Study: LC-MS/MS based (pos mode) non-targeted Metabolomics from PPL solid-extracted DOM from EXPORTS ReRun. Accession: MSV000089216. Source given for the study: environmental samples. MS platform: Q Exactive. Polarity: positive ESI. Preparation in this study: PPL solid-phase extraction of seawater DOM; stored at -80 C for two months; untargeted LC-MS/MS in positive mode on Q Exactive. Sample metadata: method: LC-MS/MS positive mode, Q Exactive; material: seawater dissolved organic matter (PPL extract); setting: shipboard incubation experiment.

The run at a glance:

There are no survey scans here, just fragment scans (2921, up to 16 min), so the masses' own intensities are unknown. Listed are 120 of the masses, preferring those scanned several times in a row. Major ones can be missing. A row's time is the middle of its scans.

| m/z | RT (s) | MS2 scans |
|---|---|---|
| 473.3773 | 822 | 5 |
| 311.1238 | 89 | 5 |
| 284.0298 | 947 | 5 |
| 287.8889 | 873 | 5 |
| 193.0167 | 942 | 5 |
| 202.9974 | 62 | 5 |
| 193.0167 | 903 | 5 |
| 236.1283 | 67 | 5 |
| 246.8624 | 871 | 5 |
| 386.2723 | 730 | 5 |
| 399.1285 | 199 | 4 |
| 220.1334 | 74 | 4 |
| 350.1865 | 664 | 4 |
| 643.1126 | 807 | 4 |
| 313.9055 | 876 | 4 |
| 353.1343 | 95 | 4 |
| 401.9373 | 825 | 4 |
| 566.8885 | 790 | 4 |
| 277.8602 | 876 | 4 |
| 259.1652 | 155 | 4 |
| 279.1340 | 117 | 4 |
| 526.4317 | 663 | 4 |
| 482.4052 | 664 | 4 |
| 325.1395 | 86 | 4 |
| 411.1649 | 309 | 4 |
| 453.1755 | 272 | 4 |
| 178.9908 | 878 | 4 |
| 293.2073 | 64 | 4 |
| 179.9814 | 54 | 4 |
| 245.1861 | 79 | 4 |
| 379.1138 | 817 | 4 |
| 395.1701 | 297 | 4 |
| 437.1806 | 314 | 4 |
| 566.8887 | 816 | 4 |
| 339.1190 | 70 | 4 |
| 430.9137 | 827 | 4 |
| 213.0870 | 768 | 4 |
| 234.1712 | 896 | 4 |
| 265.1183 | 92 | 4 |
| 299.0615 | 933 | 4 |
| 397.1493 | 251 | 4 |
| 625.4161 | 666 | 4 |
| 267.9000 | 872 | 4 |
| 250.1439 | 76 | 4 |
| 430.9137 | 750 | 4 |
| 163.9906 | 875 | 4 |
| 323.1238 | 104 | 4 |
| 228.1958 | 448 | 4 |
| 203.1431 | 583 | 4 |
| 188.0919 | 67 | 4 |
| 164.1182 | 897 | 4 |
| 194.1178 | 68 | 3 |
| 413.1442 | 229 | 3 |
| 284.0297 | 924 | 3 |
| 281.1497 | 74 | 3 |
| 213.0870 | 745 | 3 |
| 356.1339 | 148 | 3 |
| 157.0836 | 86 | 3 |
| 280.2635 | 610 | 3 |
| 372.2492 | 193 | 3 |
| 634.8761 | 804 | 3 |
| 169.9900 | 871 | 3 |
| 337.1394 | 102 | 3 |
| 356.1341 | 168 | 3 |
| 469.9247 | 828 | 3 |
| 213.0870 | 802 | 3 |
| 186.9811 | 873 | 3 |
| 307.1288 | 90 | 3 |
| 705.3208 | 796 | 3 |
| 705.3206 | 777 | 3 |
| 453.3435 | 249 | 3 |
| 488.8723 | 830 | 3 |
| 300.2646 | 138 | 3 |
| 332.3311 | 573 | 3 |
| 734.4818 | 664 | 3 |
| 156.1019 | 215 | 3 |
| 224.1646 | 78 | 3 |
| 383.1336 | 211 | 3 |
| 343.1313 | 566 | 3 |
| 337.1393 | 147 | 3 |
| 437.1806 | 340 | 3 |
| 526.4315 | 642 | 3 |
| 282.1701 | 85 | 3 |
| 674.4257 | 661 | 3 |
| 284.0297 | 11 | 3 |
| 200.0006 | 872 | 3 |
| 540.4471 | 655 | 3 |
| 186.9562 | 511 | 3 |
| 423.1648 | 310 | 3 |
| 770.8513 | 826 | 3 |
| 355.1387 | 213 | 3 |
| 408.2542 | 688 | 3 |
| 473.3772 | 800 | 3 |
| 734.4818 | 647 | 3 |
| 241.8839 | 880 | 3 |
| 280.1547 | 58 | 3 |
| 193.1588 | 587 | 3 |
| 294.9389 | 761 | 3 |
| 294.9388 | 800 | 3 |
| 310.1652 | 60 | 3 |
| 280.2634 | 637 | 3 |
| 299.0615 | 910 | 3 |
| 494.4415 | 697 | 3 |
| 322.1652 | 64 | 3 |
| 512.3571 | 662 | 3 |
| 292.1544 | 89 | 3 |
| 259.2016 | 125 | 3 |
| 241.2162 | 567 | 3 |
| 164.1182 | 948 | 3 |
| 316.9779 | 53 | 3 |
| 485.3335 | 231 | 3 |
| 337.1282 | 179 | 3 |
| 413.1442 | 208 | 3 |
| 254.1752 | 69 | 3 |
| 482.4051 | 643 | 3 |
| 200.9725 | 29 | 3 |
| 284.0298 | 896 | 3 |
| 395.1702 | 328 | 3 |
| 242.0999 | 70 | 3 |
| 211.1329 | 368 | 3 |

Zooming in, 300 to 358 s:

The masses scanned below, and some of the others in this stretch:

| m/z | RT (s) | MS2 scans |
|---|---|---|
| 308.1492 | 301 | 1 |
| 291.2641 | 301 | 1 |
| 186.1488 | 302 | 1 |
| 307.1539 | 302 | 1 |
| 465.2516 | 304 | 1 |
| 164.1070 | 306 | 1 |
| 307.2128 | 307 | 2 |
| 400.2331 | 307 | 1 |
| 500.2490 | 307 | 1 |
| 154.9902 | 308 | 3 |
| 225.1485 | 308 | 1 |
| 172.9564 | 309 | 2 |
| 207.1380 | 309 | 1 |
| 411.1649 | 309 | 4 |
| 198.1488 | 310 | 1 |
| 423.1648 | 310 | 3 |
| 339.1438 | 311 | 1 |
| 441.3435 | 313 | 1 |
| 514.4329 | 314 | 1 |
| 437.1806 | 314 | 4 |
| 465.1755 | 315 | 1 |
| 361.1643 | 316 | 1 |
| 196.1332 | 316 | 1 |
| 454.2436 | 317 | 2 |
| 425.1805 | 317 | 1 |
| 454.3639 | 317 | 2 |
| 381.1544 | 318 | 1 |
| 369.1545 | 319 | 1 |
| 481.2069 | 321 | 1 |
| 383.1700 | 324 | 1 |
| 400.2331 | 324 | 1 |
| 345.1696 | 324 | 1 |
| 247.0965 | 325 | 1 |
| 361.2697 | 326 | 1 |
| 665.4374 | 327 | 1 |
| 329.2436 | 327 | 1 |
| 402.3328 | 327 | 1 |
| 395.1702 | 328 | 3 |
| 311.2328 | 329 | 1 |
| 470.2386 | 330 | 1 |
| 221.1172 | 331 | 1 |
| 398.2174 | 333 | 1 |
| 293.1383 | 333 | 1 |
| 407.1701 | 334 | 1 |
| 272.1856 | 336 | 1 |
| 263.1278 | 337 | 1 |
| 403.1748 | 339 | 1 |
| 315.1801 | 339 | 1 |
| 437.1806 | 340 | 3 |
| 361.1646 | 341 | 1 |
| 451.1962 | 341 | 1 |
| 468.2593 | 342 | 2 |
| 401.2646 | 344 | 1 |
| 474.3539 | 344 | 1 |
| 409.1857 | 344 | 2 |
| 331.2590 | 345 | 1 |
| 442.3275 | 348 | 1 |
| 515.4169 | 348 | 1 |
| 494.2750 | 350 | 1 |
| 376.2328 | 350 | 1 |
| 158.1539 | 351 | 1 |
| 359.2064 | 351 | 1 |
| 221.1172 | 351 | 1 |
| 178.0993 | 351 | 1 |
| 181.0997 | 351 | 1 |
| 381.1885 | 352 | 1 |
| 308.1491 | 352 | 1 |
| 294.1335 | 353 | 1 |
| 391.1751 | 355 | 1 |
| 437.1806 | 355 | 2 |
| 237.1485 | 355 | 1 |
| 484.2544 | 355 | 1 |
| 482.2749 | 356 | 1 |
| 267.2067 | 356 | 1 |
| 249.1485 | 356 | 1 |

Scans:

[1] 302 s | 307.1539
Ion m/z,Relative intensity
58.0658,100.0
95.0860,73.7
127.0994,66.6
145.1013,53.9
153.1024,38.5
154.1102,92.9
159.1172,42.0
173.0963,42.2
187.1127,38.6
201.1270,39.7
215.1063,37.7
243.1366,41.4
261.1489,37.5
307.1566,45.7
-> Ion C17H23O5+, likely [M+H]+ of C17H22O5; structure open.
Candidates for C17H22O5 [M+H]+, with the chance of each: 0.17 Tenulin, CC1CC2OC(=O)C3(C)C2C(OC3(C)O)C2(C)C(=O)C=CC12; 0.04 CC1CCC23C4C(=O)OC2(C1)OC1OC(=O)C4C1(C)C3(C)C; 0.03 CC1CCC2C(=C3CC3)C(=O)OC3OC4(C)CCC1C32OO4; 0.76 other
Annotated peaks: 307.1566 C17H23O5+ precursor; 261.1489 C16H21O3+ (loss of CH2O2); 215.1063 C14H15O2+ (loss of C3H8O3); 201.1270 C14H17O+; 187.1127 C13H15O+; 173.0963 C12H13O+; 159.1172 C12H15+; 145.1013 C11H13+; 95.0860 C7H11+

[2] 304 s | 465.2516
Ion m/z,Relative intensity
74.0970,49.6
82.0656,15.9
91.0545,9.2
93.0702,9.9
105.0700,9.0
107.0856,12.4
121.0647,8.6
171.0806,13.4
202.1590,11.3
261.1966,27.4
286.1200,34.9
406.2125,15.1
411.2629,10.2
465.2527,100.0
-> By mass alone: 171.0806 C12H11O+, 121.0647 C8H9O+, 107.0856 C8H11+, 105.0700 C8H9+, 93.0702 C7H9+, 91.0545 C7H7+, 82.0656 C5H8N+, 74.0970 C4H12N+. Formula: undetermined. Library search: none.

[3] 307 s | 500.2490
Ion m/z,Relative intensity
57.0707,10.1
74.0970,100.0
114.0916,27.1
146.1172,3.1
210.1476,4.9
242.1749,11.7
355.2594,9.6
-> By mass alone: 114.0916 C6H12NO+, 74.0970 C4H12N+. Formula: undetermined. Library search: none.

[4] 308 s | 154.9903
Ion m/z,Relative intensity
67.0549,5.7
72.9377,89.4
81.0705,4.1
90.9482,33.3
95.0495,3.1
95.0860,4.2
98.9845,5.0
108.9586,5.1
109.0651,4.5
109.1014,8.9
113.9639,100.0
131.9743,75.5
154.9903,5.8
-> Likely inorganic or metal-containing ion.

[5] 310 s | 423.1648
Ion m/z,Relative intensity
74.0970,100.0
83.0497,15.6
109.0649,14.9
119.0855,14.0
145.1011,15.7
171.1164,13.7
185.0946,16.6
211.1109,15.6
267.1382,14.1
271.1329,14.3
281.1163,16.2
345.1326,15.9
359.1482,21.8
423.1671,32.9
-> Ion C21H27O9+, likely [M+H]+ of C21H26O9; structure open.
Annotated peaks: 423.1671 C21H27O9+ precursor; 271.1329 C17H19O3+; 267.1382 C18H19O2+; 171.1164 C13H15+; 145.1011 C11H13+; 119.0855 C9H11+; 109.0649 C7H9O+; 83.0497 C5H7O+

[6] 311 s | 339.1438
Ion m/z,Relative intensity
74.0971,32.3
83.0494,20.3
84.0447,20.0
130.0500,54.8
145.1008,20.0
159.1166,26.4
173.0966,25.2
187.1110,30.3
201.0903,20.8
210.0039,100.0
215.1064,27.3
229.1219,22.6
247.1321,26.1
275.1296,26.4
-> Ion C17H23O7+, likely [M+H]+ of C17H22O7; structure open.

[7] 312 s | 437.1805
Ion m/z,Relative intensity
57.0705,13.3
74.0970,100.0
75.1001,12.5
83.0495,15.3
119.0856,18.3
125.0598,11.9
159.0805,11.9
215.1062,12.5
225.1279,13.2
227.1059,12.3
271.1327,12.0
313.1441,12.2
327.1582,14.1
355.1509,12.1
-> Ion C22H29O9+, likely [M+H]+ of C22H28O9; structure open.
Annotated peaks: 313.1441 C19H21O4+; 271.1327 C17H19O3+; 225.1279 C16H17O+; 159.0805 C11H11O+; 125.0598 C7H9O2+; 119.0856 C9H11+; 83.0495 C5H7O+; 57.0705 C4H9+

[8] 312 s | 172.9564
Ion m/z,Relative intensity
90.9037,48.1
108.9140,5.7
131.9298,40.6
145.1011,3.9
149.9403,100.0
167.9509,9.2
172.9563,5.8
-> Likely inorganic or metal-containing ion.

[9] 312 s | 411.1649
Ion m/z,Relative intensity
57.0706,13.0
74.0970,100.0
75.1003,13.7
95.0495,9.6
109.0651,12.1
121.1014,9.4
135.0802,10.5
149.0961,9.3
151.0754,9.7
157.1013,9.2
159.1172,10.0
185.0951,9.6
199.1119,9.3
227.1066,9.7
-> Ion C20H27O9+, likely [M+H]+ of C20H26O9; structure open. Some main peaks are unassigned, so the spectrum may be mixed.

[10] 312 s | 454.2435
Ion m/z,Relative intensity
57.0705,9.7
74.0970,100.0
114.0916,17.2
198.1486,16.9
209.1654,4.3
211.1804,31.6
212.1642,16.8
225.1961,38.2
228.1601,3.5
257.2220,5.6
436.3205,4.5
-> By mass alone: 114.0916 C6H12NO+, 74.0970 C4H12N+. Formula: undetermined. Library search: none.

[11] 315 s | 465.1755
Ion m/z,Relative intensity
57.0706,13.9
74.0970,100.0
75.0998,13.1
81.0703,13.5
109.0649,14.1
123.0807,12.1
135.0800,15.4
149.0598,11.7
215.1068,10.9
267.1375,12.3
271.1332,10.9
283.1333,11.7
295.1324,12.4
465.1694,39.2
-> Tentative composition C23H29O10+.

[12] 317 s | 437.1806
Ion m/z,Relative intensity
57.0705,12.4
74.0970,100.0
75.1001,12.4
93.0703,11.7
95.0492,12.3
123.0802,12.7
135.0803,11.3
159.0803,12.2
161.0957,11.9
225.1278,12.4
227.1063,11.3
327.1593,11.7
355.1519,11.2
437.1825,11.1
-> Ion C22H29O9+, likely [M+H]+ of C22H28O9; structure open.
Annotated peaks: 437.1825 C22H29O9+ precursor; 327.1593 C20H23O4+; 227.1063 C15H15O2+; 225.1278 C16H17O+; 161.0957 C11H13O+; 159.0803 C11H11O+; 135.0803 C9H11O+; 123.0802 C8H11O+; 95.0492 C6H7O+; 93.0703 C7H9+; 57.0705 C4H9+

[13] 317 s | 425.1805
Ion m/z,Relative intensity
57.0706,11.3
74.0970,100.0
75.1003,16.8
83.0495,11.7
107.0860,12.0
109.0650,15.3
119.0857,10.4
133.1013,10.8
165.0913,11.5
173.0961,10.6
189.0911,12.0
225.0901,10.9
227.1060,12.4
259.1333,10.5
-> Tentative composition C21H29O9+. Another ion of the same compound would help confirm this.

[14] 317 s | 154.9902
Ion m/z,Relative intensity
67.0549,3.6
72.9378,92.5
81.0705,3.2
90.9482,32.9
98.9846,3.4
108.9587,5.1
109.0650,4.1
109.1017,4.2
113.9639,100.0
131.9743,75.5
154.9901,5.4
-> Likely inorganic or metal-containing ion.

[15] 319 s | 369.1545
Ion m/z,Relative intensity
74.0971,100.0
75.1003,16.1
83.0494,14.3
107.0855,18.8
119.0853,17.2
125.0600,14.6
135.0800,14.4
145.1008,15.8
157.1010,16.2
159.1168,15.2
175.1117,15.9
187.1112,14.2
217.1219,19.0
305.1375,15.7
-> Tentative composition C18H25O8+.
Annotated peaks: 217.1219 C14H17O2+; 175.1117 C12H15O+; 159.1168 C12H15+; 157.1010 C12H13+; 145.1008 C11H13+; 135.0800 C9H11O+; 125.0600 C7H9O2+; 119.0853 C9H11+; 107.0855 C8H11+; 83.0494 C5H7O+

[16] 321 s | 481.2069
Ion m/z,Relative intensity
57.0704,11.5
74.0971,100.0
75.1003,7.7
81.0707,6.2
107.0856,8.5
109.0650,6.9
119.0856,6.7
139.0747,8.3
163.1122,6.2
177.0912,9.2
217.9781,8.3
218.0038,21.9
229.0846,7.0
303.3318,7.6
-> Tentative composition C24H33O10+. Another ion of the same compound would help confirm this. Some main peaks are unassigned, so the spectrum may be mixed.

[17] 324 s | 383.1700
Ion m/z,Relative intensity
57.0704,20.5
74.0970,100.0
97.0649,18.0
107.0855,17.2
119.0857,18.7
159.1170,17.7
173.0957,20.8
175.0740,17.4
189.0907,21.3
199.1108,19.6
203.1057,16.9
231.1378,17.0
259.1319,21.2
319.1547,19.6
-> Ion C19H27O8+, likely [M+H]+ of C19H26O8; structure open.
Candidates for C19H26O8 [M+H]+, with the chance of each: 0.29 Spathulin, C=C1C(=O)OC2C(OC(C)=O)C(C)C3C(O)CC(O)C3(C)C(OC(C)=O)C12; 0.05 CC(=O)OC1CC2C(=O)C1(C)C(OC(C)=O)C1C(CC2(C)O)OC(=O)C1C; 0.66 other
Annotated peaks: 319.1547 C18H23O5+ (loss of CH2O2 + H2O); 231.1378 C15H19O2+; 189.0907 C12H13O2+; 173.0957 C12H13O+; 159.1170 C12H15+; 119.0857 C9H11+; 107.0855 C8H11+; 97.0649 C6H9O+; 57.0704 C4H9+

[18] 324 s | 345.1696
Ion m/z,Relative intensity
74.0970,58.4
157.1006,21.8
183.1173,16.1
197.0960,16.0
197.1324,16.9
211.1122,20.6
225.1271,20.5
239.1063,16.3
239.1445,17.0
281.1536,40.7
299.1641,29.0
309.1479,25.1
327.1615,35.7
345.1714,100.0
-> Composition C20H25O5+; not identified further.
Annotated peaks: 345.1714 C20H25O5+ precursor; 299.1641 C19H23O3+ (loss of CH2O2); 281.1536 C19H21O2+ (loss of CH2O2 + H2O); 239.1445 C17H19O+; 225.1271 C16H17O+; 211.1122 C15H15O+; 197.1324 C15H17+; 197.0960 C14H13O+; 183.1173 C14H15+

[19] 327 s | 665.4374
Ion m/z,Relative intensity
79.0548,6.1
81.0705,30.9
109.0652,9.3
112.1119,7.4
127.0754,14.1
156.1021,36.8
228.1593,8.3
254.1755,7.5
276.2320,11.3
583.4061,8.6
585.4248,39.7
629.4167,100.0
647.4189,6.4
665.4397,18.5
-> Mass differences fit 2 H2O to 629.4167. By mass alone: 156.1021 C8H14NO2+, 127.0754 C7H11O2+, 109.0652 C7H9O+, 81.0705 C6H9+, 79.0548 C6H7+. Formula: undetermined. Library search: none.

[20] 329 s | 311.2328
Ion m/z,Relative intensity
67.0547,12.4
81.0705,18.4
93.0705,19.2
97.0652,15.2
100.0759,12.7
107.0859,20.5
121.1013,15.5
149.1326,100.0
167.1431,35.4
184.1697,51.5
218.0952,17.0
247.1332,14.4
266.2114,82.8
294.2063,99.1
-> Tentative composition C17H31N2O3+.
Annotated peaks: 294.2063 C17H28NO3+ (loss of NH3); 266.2114 C16H28NO2+ (loss of CH3NO); 184.1697 C11H22NO+; 167.1431 C11H19O+; 149.1326 C11H17+; 121.1013 C9H13+; 107.0859 C8H11+; 100.0759 C5H10NO+; 97.0652 C6H9O+; 93.0705 C7H9+; 81.0705 C6H9+; 67.0547 C5H7+

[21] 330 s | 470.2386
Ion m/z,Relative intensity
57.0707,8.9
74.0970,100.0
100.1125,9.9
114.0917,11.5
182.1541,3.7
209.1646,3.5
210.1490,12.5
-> Tentative formulas, best first: C23H36NO9+ 0.71. Under C23H36NO9+: assigned product ions: 210.1490 C12H20NO2+, 57.0707 C4H9+. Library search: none.

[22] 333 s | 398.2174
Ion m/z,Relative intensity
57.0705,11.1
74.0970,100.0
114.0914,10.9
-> Tentative composition C20H32NO7+.
Annotated peaks: 114.0914 C6H12NO+; 74.0970 C4H12N+; 57.0705 C4H9+

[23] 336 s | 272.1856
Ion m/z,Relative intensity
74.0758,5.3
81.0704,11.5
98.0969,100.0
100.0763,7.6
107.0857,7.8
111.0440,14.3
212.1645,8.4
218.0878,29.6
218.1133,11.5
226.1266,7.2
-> Ion C14H26NO4+, likely [M+H]+ of C14H25NO4; structure open.
Annotated peaks: 212.1645 C12H22NO2+ (loss of C2H4O2); 111.0440 C6H7O2+; 107.0857 C8H11+; 100.0763 C5H10NO+; 98.0969 C6H12N+; 81.0704 C6H9+

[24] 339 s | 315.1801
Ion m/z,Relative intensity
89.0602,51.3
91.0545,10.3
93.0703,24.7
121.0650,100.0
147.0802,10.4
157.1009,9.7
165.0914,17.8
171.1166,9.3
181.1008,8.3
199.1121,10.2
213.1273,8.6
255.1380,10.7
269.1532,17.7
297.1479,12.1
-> Tentatively 2-[2-[2-[2-(2-phenoxyethoxy)ethoxy]ethoxy]ethoxy]ethanol, OCCOCCOCCOCCOCCOc1ccccc1 (C16H26O6, [M+H]+). Likely class: Phenol ethers.
Candidates for C16H26O6 [M+H]+, with the chance of each: 0.70 2-[2-[2-[2-(2-phenoxyethoxy)ethoxy]ethoxy]ethoxy]ethanol, OCCOCCOCCOCCOCCOc1ccccc1; 0.30 other
Annotated peaks: 213.1273 C15H17O+; 199.1121 C14H15O+; 181.1008 C14H13+; 171.1166 C13H15+; 165.0914 C10H13O2+; 157.1009 C12H13+; 147.0802 C10H11O+; 121.0650 C8H9O+; 93.0703 C7H9+; 91.0545 C7H7+; 89.0602 C4H9O2+

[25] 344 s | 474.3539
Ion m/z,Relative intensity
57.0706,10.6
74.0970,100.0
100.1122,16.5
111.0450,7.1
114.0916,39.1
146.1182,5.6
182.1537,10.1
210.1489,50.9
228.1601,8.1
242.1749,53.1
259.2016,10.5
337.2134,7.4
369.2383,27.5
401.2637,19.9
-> Tentative composition C24H48N3O6+. This scan alone may not settle the call.
Annotated peaks: 259.2016 C13H27N2O3+; 242.1749 C13H24NO3+; 228.1601 C12H22NO3+; 210.1489 C12H20NO2+; 182.1537 C11H20NO+; 146.1182 C7H16NO2+; 114.0916 C6H12NO+; 111.0450 C6H7O2+; 100.1122 C6H14N+; 74.0970 C4H12N+; 57.0706 C4H9+

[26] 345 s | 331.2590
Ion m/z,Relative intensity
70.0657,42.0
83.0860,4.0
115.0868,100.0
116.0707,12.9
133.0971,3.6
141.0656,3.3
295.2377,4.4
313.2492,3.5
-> Tentatively 3-hydroxylauroyl ornithine, CCCCCCCCCC(O)CC(=O)NC(CCCN)C(=O)O or a related isomer (C17H34N2O4, [M+H]+). Likely class: Carboxylic acids and derivatives.
Annotated peaks: 116.0707 C5H10NO2+; 115.0868 C5H11N2O+; 70.0657 C4H8N+

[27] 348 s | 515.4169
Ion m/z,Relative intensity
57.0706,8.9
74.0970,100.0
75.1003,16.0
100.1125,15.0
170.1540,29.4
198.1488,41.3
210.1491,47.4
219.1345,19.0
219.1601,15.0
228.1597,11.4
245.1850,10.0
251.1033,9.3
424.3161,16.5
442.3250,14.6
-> By mass alone: 170.1540 C10H20NO+, 100.1125 C6H14N+, 74.0970 C4H12N+. Formula: undetermined. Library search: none.

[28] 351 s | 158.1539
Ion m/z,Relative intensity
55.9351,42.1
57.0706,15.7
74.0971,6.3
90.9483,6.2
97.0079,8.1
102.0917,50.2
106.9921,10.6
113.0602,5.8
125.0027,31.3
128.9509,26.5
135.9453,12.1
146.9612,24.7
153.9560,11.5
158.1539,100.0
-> Ion C9H20NO+, likely [M+H]+ of C9H19NO; structure open.

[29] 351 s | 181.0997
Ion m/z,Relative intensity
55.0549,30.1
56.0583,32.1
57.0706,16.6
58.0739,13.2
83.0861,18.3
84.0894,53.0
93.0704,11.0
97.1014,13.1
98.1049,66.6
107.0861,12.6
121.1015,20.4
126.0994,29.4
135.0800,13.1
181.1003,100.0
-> By mass alone: 107.0861 C8H11+, 93.0704 C7H9+, 83.0861 C6H11+. Formula: undetermined. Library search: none.

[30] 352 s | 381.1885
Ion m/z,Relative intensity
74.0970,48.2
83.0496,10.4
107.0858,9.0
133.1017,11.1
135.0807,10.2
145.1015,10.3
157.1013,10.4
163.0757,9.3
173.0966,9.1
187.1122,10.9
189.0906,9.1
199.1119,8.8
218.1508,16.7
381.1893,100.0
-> Ion C18H30NaO7+, likely [M+Na]+ of C18H30O7; structure open. Another ion of the same compound would help confirm this.
Annotated peaks: 381.1893 C18H30NaO7+ precursor; 199.1119 C14H15O+; 189.0906 C12H13O2+; 187.1122 C13H15O+; 173.0966 C12H13O+; 163.0757 C10H11O2+; 157.1013 C12H13+; 145.1015 C11H13+; 135.0807 C9H11O+; 133.1017 C10H13+; 107.0858 C8H11+; 83.0496 C5H7O+

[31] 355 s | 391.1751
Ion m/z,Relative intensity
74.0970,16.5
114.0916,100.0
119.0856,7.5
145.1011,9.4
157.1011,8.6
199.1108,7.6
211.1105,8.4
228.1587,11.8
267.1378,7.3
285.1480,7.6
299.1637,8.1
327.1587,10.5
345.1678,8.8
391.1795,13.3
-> Composition C21H27O7+; not identified further. This scan alone may not settle the call. Some main peaks are unassigned, so the spectrum may be mixed.

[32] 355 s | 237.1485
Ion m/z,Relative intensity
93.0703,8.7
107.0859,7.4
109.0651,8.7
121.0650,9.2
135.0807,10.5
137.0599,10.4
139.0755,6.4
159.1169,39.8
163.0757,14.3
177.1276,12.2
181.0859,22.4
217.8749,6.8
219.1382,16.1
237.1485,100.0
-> Ion C14H21O3+, likely [M+H]+ of C14H20O3; structure open.
Annotated peaks: 237.1485 C14H21O3+ precursor; 219.1382 C14H19O2+ (loss of H2O); 181.0859 C10H13O3+ (loss of C4H8); 177.1276 C12H17O+ (loss of C2H4O2); 163.0757 C10H11O2+ (loss of C4H10O); 159.1169 C12H15+ (loss of C2H6O3); 139.0755 C8H11O2+ (loss of C6H10O); 137.0599 C8H9O2+; 135.0807 C9H11O+; 121.0650 C8H9O+; 109.0651 C7H9O+; 107.0859 C8H11+; 93.0703 C7H9+

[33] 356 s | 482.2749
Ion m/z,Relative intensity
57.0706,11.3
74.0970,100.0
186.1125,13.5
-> Tentative formulas, best first: C25H40NO8+ 0.79. Under C25H40NO8+: assigned product ions: 186.1125 C9H16NO3+, 57.0706 C4H9+. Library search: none.

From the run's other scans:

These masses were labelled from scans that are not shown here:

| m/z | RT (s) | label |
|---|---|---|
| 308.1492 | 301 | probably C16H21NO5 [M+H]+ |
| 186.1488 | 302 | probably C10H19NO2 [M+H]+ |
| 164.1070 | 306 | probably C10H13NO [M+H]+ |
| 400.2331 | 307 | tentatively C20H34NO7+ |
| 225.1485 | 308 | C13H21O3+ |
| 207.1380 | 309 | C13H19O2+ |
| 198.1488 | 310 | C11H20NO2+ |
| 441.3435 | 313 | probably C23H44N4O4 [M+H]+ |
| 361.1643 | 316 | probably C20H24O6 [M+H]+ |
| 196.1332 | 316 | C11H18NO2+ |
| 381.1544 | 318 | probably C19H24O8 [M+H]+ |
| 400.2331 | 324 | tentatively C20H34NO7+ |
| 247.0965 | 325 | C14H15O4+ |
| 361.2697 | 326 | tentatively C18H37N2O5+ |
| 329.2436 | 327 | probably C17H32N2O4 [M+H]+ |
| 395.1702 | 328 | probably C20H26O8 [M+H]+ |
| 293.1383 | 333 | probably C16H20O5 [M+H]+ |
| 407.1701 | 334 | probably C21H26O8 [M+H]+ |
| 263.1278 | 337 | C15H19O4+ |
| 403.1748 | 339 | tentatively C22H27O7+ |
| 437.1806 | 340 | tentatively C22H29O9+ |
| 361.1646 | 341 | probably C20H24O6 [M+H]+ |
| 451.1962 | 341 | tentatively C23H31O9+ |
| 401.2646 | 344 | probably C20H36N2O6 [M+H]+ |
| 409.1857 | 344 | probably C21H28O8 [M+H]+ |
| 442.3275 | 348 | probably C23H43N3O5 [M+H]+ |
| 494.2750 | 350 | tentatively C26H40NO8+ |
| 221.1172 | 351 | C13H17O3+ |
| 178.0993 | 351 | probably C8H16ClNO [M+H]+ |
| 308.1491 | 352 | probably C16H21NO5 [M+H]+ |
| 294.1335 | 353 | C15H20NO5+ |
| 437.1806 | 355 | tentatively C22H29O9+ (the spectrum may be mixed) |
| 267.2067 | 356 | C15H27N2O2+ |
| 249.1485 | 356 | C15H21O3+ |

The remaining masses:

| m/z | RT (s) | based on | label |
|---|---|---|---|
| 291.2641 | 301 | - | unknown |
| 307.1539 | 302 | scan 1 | probably C17H22O5 [M+H]+ |
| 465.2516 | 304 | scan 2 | unknown |
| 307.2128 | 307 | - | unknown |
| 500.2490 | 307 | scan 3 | unknown |
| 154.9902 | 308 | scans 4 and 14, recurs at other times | probably an inorganic or metal-containing ion (perhaps background, or a peak's tail) |
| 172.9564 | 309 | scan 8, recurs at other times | probably an inorganic or metal-containing ion (perhaps background, or a peak's tail) |
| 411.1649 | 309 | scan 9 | probably C20H26O9 [M+H]+ (the spectrum may be mixed) |
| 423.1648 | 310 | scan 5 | probably C21H26O9 [M+H]+ |
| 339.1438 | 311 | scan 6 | probably C17H22O7 [M+H]+ |
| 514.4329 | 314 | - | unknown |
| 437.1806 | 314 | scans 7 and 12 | probably C22H28O9 [M+H]+ |
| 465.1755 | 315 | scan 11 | tentatively C23H29O10+ |
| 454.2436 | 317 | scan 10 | unknown |
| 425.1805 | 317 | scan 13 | tentatively C21H29O9+ |
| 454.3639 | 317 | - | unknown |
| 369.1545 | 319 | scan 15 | tentatively C18H25O8+ |
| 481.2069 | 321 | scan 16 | tentatively C24H33O10+ (the spectrum may be mixed) |
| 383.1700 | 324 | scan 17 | probably C19H26O8 [M+H]+ |
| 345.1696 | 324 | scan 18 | C20H25O5+ |
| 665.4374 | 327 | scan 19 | unknown |
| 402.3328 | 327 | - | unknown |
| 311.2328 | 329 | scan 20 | tentatively C17H31N2O3+ |
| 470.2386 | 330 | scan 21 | unknown |
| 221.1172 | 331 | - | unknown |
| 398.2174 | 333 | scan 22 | tentatively C20H32NO7+ |
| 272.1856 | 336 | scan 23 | probably C14H25NO4 [M+H]+ |
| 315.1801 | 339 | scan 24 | tentatively 2-[2-[2-[2-(2-phenoxyethoxy)ethoxy]ethoxy]ethoxy]ethanol, C16H26O6 [M+H]+, usually a lab contaminant |
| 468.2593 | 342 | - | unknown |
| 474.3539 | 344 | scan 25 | tentatively C24H48N3O6+ |
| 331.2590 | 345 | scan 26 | tentatively 3-hydroxylauroyl ornithine or an isomer, C17H34N2O4 [M+H]+ |
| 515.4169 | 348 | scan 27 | unknown |
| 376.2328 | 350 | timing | probably [M+NH4]+ of the molecule that gives 381.1885 (C18H30O7) |
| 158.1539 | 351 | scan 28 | probably C9H19NO [M+H]+ |
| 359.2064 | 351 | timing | probably [M+H]+ of the molecule that gives 381.1885 (C18H30O7) |
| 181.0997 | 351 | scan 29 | unknown |
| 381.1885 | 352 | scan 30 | probably C18H30O7 [M+Na]+ |
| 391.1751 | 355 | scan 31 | probably C21H27O7+ (the spectrum may be mixed) |
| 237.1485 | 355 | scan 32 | probably C14H20O3 [M+H]+ |
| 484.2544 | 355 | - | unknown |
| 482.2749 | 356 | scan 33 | unknown |

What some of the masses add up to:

- At 352 s, 3 masses probably come from one molecule, C18H30O7: 381.1885 [M+Na]+, 359.2064 [M+H]+ and 376.2328 [M+NH4]+.